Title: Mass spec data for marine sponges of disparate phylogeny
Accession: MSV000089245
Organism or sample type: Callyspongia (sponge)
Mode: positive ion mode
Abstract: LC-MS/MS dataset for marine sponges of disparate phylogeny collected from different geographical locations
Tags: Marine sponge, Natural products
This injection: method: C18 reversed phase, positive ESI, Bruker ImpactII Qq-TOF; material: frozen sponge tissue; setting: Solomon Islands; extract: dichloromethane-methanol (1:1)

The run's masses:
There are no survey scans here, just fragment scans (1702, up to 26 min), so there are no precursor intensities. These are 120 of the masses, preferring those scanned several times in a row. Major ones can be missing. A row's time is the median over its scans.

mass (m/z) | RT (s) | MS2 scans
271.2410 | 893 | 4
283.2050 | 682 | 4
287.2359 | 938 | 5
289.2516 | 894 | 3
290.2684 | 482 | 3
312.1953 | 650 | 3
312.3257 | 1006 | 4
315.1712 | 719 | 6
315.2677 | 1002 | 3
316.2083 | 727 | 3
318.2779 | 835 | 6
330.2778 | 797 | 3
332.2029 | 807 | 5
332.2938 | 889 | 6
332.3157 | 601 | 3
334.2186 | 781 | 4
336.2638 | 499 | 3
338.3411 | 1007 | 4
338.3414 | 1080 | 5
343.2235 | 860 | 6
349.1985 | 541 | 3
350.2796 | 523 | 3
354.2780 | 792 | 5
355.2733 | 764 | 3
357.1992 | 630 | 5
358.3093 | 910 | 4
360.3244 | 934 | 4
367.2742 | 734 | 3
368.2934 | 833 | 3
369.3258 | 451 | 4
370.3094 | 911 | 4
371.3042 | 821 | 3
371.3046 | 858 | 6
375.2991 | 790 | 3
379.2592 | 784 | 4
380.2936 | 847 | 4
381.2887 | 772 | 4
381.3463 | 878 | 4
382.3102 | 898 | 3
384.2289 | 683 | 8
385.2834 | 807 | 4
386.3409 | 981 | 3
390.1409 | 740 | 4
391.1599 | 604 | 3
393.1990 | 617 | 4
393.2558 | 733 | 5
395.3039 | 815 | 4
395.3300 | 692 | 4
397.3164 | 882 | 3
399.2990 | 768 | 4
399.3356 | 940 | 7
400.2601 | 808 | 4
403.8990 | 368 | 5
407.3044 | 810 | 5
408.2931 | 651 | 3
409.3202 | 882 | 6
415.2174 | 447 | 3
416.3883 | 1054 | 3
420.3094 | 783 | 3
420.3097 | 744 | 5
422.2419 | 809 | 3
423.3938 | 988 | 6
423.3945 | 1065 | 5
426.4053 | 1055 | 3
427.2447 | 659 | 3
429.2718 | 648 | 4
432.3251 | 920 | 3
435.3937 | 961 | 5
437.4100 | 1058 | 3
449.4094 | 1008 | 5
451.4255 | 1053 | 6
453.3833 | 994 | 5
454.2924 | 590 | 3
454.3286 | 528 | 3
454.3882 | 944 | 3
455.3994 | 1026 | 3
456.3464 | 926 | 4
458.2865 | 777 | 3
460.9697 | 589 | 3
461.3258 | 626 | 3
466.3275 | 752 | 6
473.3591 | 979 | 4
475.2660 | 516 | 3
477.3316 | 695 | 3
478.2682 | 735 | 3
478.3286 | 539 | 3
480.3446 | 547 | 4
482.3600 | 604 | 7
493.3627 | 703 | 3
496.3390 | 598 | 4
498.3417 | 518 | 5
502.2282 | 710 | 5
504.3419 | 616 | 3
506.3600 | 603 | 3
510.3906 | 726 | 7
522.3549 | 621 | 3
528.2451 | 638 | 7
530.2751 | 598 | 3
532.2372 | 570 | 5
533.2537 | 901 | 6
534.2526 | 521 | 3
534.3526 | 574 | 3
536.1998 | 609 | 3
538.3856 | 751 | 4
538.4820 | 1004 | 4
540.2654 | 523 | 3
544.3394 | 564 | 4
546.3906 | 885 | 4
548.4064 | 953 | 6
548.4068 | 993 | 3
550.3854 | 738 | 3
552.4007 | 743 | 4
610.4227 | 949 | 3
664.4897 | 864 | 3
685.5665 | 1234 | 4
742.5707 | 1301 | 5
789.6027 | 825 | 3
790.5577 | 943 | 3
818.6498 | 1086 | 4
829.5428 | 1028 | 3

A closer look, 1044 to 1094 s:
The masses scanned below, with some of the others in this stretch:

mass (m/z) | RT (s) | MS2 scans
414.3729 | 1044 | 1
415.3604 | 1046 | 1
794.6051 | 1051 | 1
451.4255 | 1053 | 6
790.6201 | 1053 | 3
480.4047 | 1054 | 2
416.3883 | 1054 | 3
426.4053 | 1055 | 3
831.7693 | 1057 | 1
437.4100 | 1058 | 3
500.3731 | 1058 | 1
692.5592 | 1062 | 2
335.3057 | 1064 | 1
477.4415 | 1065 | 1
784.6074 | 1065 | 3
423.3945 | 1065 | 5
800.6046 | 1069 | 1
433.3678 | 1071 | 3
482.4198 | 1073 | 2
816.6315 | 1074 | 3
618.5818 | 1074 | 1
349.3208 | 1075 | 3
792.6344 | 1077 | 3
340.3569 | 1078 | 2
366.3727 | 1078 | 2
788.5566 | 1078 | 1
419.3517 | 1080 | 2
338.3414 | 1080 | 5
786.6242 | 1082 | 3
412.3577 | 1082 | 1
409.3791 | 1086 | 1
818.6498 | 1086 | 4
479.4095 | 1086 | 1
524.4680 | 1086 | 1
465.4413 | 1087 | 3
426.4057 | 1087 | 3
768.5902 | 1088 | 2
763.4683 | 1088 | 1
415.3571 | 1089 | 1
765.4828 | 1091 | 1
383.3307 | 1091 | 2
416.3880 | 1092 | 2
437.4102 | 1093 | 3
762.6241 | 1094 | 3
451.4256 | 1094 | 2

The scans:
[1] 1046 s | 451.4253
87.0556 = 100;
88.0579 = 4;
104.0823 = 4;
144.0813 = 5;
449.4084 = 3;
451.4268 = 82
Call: Ranked ion formulas (unconfirmed): C28H55N2O2+ 0.60. Top candidate: [M+H]+ of C28H54N2O2. Assuming C28H55N2O2+: assigned ions: 144.0813 C10H10N+, 87.0556 C3H7N2O+. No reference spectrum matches.

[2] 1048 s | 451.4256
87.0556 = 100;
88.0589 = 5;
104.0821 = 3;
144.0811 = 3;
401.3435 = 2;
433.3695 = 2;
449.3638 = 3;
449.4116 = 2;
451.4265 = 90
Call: Small ions: 87.0556 C3H7N2O+. Ranked ion formulas (unconfirmed): C28H55N2O2+ 0.48. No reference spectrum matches.

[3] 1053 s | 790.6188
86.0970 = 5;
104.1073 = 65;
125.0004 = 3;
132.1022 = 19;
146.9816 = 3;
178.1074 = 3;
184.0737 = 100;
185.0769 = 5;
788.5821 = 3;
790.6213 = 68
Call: A weak lead: PC 36:1, C44H86NO8P, [M+H]+. The selected precursor is its M+2 isotope peak.

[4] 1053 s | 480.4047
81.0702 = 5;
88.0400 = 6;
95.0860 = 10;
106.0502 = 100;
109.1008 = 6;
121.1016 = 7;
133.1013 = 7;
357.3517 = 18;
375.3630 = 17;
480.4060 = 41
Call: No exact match. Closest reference: FA 22:2 amide of serine ([M+H]+ 424.3421), shifted by +56.0626 (+C4H8). (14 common, 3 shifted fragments) Likely C29H53NO4, observed as [M+H]+. Likely change: C4H8 more (longer chain). The link is tentative.
Peak assignments: 480.4060 = precursor | 375.3630 = C26H47O+ (C3H7NO3 lost) | 357.3517 = C26H45+ (C3H9NO4 lost) | 133.1013 = C10H13+ | 121.1016 = C9H13+ | 109.1008 = C8H13+ | 106.0502 = C3H8NO3+ | 95.0860 = C7H11+ | 88.0400 = C3H6NO2+ | 81.0702 = C6H9+

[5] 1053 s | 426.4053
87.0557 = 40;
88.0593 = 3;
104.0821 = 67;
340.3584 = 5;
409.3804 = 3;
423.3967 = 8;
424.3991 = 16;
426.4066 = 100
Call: Ranked ion formulas (unconfirmed): C25H52N3O2+ 0.69. Top candidate: [M+H]+ of C25H51N3O2. Assuming C25H52N3O2+: fragments: 409.3804 C25H49N2O2+, 340.3584 C22H46NO+, 104.0821 C3H10N3O+, 87.0557 C3H7N2O+. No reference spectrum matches.

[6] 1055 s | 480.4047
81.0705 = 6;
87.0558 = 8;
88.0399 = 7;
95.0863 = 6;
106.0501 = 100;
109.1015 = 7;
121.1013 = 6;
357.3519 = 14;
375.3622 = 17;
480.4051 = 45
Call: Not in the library, but it fragments like FA 24:1 amide of serine offset by +26.0157 = +C2H2. 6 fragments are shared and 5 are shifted. Likely C29H53NO4, observed as [M+H]+. The formula is firmer than the structure.
Peak assignments: 480.4051 = precursor | 375.3622 = C26H47O+ (C3H7NO3 lost) | 357.3519 = C26H45+ (C3H9NO4 lost) | 121.1013 = C9H13+ | 109.1015 = C8H13+ | 106.0501 = C3H8NO3+ | 95.0863 = C7H11+ | 88.0399 = C3H6NO2+ | 81.0705 = C6H9+

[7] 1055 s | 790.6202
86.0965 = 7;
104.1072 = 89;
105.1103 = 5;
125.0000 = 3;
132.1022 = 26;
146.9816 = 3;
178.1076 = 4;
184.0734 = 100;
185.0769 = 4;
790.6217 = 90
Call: A weak lead: PC 36:1, C44H86NO8P, [M+H]+. The selected precursor is its M+2 isotope peak.

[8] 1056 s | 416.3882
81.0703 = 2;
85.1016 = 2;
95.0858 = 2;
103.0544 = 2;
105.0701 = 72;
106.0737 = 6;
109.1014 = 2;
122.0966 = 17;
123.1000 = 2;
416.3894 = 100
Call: Composition C28H50NO+; not identified further. Likely class: Fatty Acyls.
Peak assignments: 416.3894 = precursor | 122.0966 = C8H12N+ | 105.0701 = C8H9+

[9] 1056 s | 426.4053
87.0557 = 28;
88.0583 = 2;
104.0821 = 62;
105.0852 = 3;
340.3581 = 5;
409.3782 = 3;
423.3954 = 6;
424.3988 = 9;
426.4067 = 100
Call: Ranked ion formulas (unconfirmed): C25H52N3O2+ 0.73. Top candidate: [M+H]+ of C25H51N3O2. Assuming C25H52N3O2+: assigned ions: 409.3782 C25H49N2O2+, 340.3581 C22H46NO+, 104.0821 C3H10N3O+, 87.0557 C3H7N2O+. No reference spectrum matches.

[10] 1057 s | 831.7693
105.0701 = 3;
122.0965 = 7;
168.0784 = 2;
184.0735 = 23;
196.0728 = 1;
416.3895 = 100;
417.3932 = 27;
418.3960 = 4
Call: Likely formula C28H49NO ([2M+H]+, ion C56H99N2O2+). This ion alone may not settle the call.
Peak assignments: 416.3895 = C28H50NO+ | 122.0965 = C8H12N+

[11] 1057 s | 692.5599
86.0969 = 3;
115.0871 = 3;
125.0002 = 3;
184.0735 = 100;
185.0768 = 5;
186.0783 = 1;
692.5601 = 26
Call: ether phosphatidylcholine; PC O-30:0; C38H78NO7P; [M+H]+. Sum composition; the individual chains are not resolved.
Peak assignments: 692.5601 = precursor | 184.0735 = C5H15NO4P+

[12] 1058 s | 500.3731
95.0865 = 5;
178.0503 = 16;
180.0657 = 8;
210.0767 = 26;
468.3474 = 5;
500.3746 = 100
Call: Mass differences fit CH4O to 468.3474. Ranked ion formulas (unconfirmed): C31H50NO4+ 0.54. Top candidate: [M+H]+ of C31H49NO4. Assuming C31H50NO4+: fragments: 468.3474 C30H46NO3+, 210.0767 C10H12NO4+, 180.0657 C9H10NO3+, 178.0503 C9H8NO3+. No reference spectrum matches.

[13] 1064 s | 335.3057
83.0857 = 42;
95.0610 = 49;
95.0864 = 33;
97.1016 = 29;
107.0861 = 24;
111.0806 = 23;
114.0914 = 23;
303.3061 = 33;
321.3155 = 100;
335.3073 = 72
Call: Small ions: 114.0914 C6H12NO+, 111.0806 C7H11O+, 107.0861 C8H11+, 97.1016 C7H13+, 95.0864 C7H11+, 95.0610 C5H7N2+, 83.0857 C6H11+. No confident formula. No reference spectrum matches.

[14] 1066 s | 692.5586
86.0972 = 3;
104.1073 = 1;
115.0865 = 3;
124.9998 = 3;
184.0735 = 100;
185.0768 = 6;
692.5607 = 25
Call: Level 3: PC O-30:0 | C38H78NO7P | [M+H]+.
Peak assignments: 692.5607 = precursor | 184.0735 = C5H15NO4P+

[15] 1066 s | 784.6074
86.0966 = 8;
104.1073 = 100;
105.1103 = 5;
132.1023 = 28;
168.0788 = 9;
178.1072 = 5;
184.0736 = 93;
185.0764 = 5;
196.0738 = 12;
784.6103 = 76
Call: Small ions: 132.1023 C6H14NO2+, 104.1073 C5H14NO+, 86.0966 C5H12N+. No confident formula. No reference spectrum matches.

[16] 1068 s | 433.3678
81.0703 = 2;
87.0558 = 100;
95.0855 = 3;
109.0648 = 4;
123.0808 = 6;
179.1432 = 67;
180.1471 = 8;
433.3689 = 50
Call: Small ions: 123.0808 C8H11O+, 87.0558 C3H7N2O+. No confident formula. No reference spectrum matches.

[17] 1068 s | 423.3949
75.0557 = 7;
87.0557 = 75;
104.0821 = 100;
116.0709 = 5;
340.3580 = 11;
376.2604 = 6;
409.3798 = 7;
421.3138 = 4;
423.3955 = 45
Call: Ranked ion formulas (unconfirmed): C26H51N2O2+ 0.58. Assuming C26H51N2O2+: fragments: 409.3798 C25H49N2O2+, 340.3580 C22H46NO+, 116.0709 C5H10NO2+, 87.0557 C3H7N2O+, 75.0557 C2H7N2O+. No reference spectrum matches.

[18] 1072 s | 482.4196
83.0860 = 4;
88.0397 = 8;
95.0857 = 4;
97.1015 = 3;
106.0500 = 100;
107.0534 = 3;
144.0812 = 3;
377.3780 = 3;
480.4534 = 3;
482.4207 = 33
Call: Level 3: related to the [M+H]+ ion of Ser-C21:0, CCCCCCCCCCCCCCCCCCCCC(=O)NC(CO)C(=O)O, with +C5H8 (+68.0626 Da). (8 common, 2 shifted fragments) Likely C29H55NO4, observed as [M+H]+.
Peak assignments: 482.4207 = precursor | 377.3780 = C26H49O+ (C3H7NO3 lost) | 106.0500 = C3H8NO3+ | 97.1015 = C7H13+ | 95.0857 = C7H11+ | 88.0397 = C3H6NO2+ | 83.0860 = C6H11+

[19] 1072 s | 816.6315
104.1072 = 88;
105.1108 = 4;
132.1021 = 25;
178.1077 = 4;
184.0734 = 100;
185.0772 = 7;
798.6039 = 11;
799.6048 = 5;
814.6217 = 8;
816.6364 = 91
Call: Small ions: 132.1021 C6H14NO2+, 104.1072 C5H14NO+. No confident formula. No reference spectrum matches.

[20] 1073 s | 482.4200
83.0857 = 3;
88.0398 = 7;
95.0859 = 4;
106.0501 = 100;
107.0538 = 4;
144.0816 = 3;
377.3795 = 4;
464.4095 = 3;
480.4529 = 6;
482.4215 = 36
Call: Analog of Ser-C21:0 (CCCCCCCCCCCCCCCCCCCCC(=O)NC(CO)C(=O)O); mass difference +68.0626, +C5H8. 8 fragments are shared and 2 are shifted. Formula C29H55NO4, [M+H]+.
Peak assignments: 482.4215 = precursor | 464.4095 = C29H54NO3+ (H2O lost) | 377.3795 = C26H49O+ (C3H7NO3 lost) | 106.0501 = C3H8NO3+ | 95.0859 = C7H11+ | 88.0398 = C3H6NO2+ | 83.0857 = C6H11+

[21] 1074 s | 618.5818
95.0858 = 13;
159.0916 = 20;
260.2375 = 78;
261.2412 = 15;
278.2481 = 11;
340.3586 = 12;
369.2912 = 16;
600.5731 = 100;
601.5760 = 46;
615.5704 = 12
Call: A weak lead: Cer 40:3;O2, C40H75NO3, [M+H]+.
Peak assignments: 600.5731 = C40H74NO2+ (H2O lost) | 340.3586 = C22H46NO+ | 278.2481 = C18H32NO+ | 260.2375 = C18H30N+ | 95.0858 = C7H11+

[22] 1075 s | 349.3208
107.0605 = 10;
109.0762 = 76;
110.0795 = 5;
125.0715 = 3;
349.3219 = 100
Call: Best ion formula, uncertain: C22H41N2O+.
Peak assignments: 349.3219 = precursor | 125.0715 = C6H9N2O+ | 109.0762 = C6H9N2+ | 107.0605 = C6H7N2+

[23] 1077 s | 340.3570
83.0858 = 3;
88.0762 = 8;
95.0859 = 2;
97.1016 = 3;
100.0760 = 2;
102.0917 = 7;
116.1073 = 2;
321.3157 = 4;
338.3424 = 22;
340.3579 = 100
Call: Likely formula C22H45NO ([M+H]+, ion C22H46NO+).

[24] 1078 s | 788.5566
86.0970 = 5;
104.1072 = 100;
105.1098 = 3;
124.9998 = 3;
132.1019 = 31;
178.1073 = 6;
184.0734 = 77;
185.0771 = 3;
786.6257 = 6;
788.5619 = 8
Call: ether phosphatidylcholine; PC O-38:8; C46H78NO7P; [M+H]+.
Peak assignments: 788.5619 = precursor | 184.0734 = C5H15NO4P+ | 178.1073 = C7H16NO4+ | 132.1019 = C6H14NO2+ | 104.1072 = C5H14NO+ | 86.0970 = C5H12N+

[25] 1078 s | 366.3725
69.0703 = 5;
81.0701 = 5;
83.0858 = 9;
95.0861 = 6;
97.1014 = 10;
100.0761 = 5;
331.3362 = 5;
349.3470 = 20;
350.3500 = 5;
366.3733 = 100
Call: Likely formula C24H47NO ([M+H]+, ion C24H48NO+). Likely class: Fatty Acyls.
Peak assignments: 366.3733 = precursor | 349.3470 = C24H45O+ (NH3 lost) | 331.3362 = C24H43+ (H2O + NH3 lost) | 100.0761 = C5H10NO+ | 97.1014 = C7H13+ | 95.0861 = C7H11+ | 83.0858 = C6H11+ | 81.0701 = C6H9+ | 69.0703 = C5H9+

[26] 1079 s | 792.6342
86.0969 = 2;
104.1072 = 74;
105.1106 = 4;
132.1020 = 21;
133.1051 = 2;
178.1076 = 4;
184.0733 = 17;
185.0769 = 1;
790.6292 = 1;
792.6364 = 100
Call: Best ion formula, uncertain: C47H86NO8+.
Peak assignments: 178.1076 = C7H16NO4+ | 132.1020 = C6H14NO2+ | 104.1072 = C5H14NO+

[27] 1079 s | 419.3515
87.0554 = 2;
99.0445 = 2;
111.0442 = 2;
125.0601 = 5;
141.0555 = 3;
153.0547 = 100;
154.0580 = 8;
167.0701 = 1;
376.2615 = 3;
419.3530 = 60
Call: Likely formula C27H46O3 ([M+H]+, ion C27H47O3+).
Peak assignments: 419.3530 = precursor | 153.0547 = C8H9O3+ | 125.0601 = C7H9O2+
Structure candidates for C27H46O3 [M+H]+, most likely first: 0.08 CCCCCCCCCCCCCCCCCCCCC1=CC(=O)C=C(OC)C1=O (in silico) | 0.04 COc1c(O)cc(O)cc1CCC(C)CCCC(C)CCCC(C)CCC=C(C)C | 0.88 not listed

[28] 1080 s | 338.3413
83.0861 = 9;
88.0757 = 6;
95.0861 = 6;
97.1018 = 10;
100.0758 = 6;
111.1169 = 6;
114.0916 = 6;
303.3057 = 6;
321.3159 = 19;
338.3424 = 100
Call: Likely formula C22H43NO ([M+H]+, ion C22H44NO+). Likely class: Fatty Acyls.
Peak assignments: 338.3424 = precursor | 321.3159 = C22H41O+ (NH3 lost) | 303.3057 = C22H39+ (H2O + NH3 lost) | 114.0916 = C6H12NO+ | 111.1169 = C8H15+ | 100.0758 = C5H10NO+ | 97.1018 = C7H13+ | 95.0861 = C7H11+ | 88.0757 = C4H10NO+ | 83.0861 = C6H11+

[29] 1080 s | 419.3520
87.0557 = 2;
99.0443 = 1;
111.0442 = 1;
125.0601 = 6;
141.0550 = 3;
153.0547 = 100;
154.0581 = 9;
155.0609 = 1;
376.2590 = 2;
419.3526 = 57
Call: Likely formula C27H46O3 ([M+H]+, ion C27H47O3+).
Peak assignments: 419.3526 = precursor | 153.0547 = C8H9O3+ | 125.0601 = C7H9O2+
Structure candidates for C27H46O3 [M+H]+, most likely first: 0.08 CCCCCCCCCCCCCCCCCCCCC1=CC(=O)C=C(OC)C1=O (in silico) | 0.04 COc1c(O)cc(O)cc1CCC(C)CCCC(C)CCCC(C)CCC=C(C)C | 0.88 not listed

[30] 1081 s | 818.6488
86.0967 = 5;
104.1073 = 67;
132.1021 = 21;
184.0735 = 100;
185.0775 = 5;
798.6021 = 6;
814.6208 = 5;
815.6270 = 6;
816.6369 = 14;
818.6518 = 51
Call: Small ions: 132.1021 C6H14NO2+, 104.1073 C5H14NO+. No confident formula. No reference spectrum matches.

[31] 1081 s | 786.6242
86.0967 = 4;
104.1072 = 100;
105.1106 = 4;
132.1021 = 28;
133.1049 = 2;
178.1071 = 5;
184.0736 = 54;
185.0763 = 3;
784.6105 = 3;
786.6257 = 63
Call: Small ions: 132.1021 C6H14NO2+, 104.1072 C5H14NO+. No confident formula. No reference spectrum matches.

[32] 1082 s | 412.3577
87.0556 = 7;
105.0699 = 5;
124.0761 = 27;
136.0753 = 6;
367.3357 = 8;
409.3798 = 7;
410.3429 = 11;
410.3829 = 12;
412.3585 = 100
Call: Mass differences fit CH3NO to 367.3357. Small ions: 124.0761 C7H10NO+, 105.0699 C8H9+, 87.0556 C3H7N2O+. No confident formula. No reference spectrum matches.

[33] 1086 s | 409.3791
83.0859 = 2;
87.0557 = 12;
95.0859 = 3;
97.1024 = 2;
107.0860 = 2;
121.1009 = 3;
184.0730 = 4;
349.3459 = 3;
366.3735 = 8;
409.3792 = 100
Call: Mass differences fit HNCO to 366.3735. Small ions: 121.1009 C9H13+, 107.0860 C8H11+, 95.0859 C7H11+, 87.0557 C3H7N2O+, 83.0859 C6H11+. No confident formula. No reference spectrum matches.

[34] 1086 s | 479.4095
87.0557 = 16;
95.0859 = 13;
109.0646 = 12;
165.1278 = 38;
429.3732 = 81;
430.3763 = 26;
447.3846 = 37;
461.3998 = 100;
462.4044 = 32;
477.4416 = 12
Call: Best ion formula, uncertain: C30H55O4+.
Peak assignments: 461.3998 = C30H53O3+ (H2O lost) | 447.3846 = C29H51O3+ (CH4O lost) | 429.3732 = C29H49O2+ | 165.1278 = C11H17O+ | 109.0646 = C7H9O+ | 95.0859 = C7H11+

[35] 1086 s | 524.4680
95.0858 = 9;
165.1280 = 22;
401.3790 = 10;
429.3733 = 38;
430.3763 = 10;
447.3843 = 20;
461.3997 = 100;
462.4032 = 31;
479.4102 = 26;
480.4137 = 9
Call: Mass differences fit C2H7N to 479.4102. Small ions: 165.1280 C11H17O+, 95.0858 C7H11+. Ranked ion formulas (unconfirmed): C32H62NO4+ 0.45. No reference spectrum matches.

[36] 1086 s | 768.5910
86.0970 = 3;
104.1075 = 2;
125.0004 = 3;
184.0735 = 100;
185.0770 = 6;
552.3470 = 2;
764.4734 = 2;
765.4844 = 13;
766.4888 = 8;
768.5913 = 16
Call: Level 3: PC O-36:4 | C44H82NO7P | [M+H]+. Sum composition; the individual chains are not resolved.
Peak assignments: 768.5913 = precursor | 184.0735 = C5H15NO4P+

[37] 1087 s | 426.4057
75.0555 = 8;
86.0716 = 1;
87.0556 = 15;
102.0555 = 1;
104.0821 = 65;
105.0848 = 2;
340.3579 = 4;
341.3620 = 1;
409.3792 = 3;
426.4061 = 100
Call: Ranked ion formulas (unconfirmed): C25H52N3O2+ 0.55. Top candidate: [M+H]+ of C25H51N3O2. Assuming C25H52N3O2+: fragments: 409.3792 C25H49N2O2+, 340.3579 C22H46NO+, 104.0821 C3H10N3O+, 87.0556 C3H7N2O+, 75.0555 C2H7N2O+. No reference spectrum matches.

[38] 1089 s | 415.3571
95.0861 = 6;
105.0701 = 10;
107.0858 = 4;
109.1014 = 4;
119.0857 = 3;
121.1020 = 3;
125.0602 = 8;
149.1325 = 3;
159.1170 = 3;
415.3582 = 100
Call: Best ion formula, uncertain: C28H47O2+.
Peak assignments: 415.3582 = precursor | 159.1170 = C12H15+ | 149.1325 = C11H17+ | 125.0602 = C7H9O2+ | 121.1020 = C9H13+ | 119.0857 = C9H11+ | 109.1014 = C8H13+ | 107.0858 = C8H11+ | 105.0701 = C8H9+ | 95.0861 = C7H11+

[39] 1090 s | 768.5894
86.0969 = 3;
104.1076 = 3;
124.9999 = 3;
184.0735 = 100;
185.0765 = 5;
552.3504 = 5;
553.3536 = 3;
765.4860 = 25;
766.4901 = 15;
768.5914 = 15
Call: ether phosphatidylcholine; PC O-36:4; C44H82NO7P; [M+H]+.
Peak assignments: 768.5914 = precursor | 184.0735 = C5H15NO4P+

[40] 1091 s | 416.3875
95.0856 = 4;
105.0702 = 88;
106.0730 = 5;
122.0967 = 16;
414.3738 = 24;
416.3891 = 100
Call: Likely formula C28H49NO ([M+H]+, ion C28H50NO+). Likely class: Fatty Acyls.
Peak assignments: 416.3891 = precursor | 122.0967 = C8H12N+ | 105.0702 = C8H9+ | 95.0856 = C7H11+
Structure candidates for C28H49NO [M+H]+, most likely first: 0.17 CCCCCCCCCCCCCCCCCCCC(=O)NCCc1ccccc1 (in silico) | 0.83 not listed

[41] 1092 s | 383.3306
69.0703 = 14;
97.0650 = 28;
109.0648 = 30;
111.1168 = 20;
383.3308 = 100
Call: Likely formula C27H42O ([M+H]+, ion C27H43O+). Likely class: Steroids and steroid derivatives.
Peak assignments: 383.3308 = precursor | 111.1168 = C8H15+ | 109.0648 = C7H9O+ | 97.0650 = C6H9O+ | 69.0703 = C5H9+
Structure candidates for C27H42O [M+H]+, most likely first: 0.26 CC(C)CC=CC(C)C1CCC2C3CCC4=CC(=O)CCC4(C)C3CCC12C | 0.18 CCC(C)C=CC(C)C1CCC2C3CCC4=CC(=O)CCC4(C)C3CCC12C | 0.56 not listed

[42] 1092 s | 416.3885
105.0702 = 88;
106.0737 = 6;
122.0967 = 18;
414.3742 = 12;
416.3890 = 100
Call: Likely formula C28H49NO ([M+H]+, ion C28H50NO+). Likely class: Fatty Acyls.
Peak assignments: 416.3890 = precursor | 122.0967 = C8H12N+ | 105.0702 = C8H9+
Structure candidates for C28H49NO [M+H]+, most likely first: 0.17 CCCCCCCCCCCCCCCCCCCC(=O)NCCc1ccccc1 (in silico) | 0.83 not listed

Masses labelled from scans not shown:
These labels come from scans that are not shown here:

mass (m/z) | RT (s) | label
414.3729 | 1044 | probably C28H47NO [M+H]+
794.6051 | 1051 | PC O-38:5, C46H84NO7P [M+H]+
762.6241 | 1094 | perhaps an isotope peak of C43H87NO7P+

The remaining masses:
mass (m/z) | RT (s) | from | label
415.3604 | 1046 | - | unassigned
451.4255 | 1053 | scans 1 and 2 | unassigned
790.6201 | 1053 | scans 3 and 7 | perhaps an isotope peak of C44H87NO8P+
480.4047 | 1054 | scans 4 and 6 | probably C29H53NO4 [M+H]+
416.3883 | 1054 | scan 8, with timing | probably [M+H]+ of the molecule that gives 831.7693 (C28H49NO)
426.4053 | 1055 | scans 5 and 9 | unassigned
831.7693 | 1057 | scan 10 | probably C28H49NO [2M+H]+
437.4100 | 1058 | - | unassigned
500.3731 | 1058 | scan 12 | unassigned
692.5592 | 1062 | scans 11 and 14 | PC O-30:0, C38H78NO7P [M+H]+
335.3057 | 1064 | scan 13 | unassigned
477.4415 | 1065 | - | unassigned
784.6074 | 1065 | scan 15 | unassigned
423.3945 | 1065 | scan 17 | unassigned
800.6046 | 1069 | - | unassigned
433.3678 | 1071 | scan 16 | unassigned
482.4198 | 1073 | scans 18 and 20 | probably C29H55NO4 [M+H]+
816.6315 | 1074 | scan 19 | unassigned
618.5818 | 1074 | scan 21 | tentatively Cer 40:3;O2, C40H75NO3 [M+H]+
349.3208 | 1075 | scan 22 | tentatively C22H41N2O+
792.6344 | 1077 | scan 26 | tentatively C47H86NO8+
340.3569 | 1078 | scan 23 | probably C22H45NO [M+H]+
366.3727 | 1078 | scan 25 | probably C24H47NO [M+H]+
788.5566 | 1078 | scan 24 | PC O-38:8, C46H78NO7P [M+H]+
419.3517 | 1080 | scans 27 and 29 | probably C27H46O3 [M+H]+
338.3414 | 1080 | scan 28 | probably C22H43NO [M+H]+
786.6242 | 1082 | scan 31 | unassigned
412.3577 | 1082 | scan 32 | unassigned
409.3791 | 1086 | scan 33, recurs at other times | unassigned (perhaps background, or a peak's tail)
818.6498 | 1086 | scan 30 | unassigned
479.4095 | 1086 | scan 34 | tentatively C30H55O4+
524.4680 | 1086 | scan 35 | unassigned
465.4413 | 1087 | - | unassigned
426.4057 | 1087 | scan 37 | unassigned
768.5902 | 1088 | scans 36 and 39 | PC O-36:4, C44H82NO7P [M+H]+
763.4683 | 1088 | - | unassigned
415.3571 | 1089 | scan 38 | tentatively C28H47O2+
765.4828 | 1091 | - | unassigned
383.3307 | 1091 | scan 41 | probably C27H42O [M+H]+
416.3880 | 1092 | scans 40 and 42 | probably C28H49NO [M+H]+
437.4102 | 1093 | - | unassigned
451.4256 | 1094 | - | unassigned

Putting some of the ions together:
- At 1057 s, 2 masses probably come from one molecule, C28H49NO: 831.7693 [2M+H]+ and 416.3883 [M+H]+.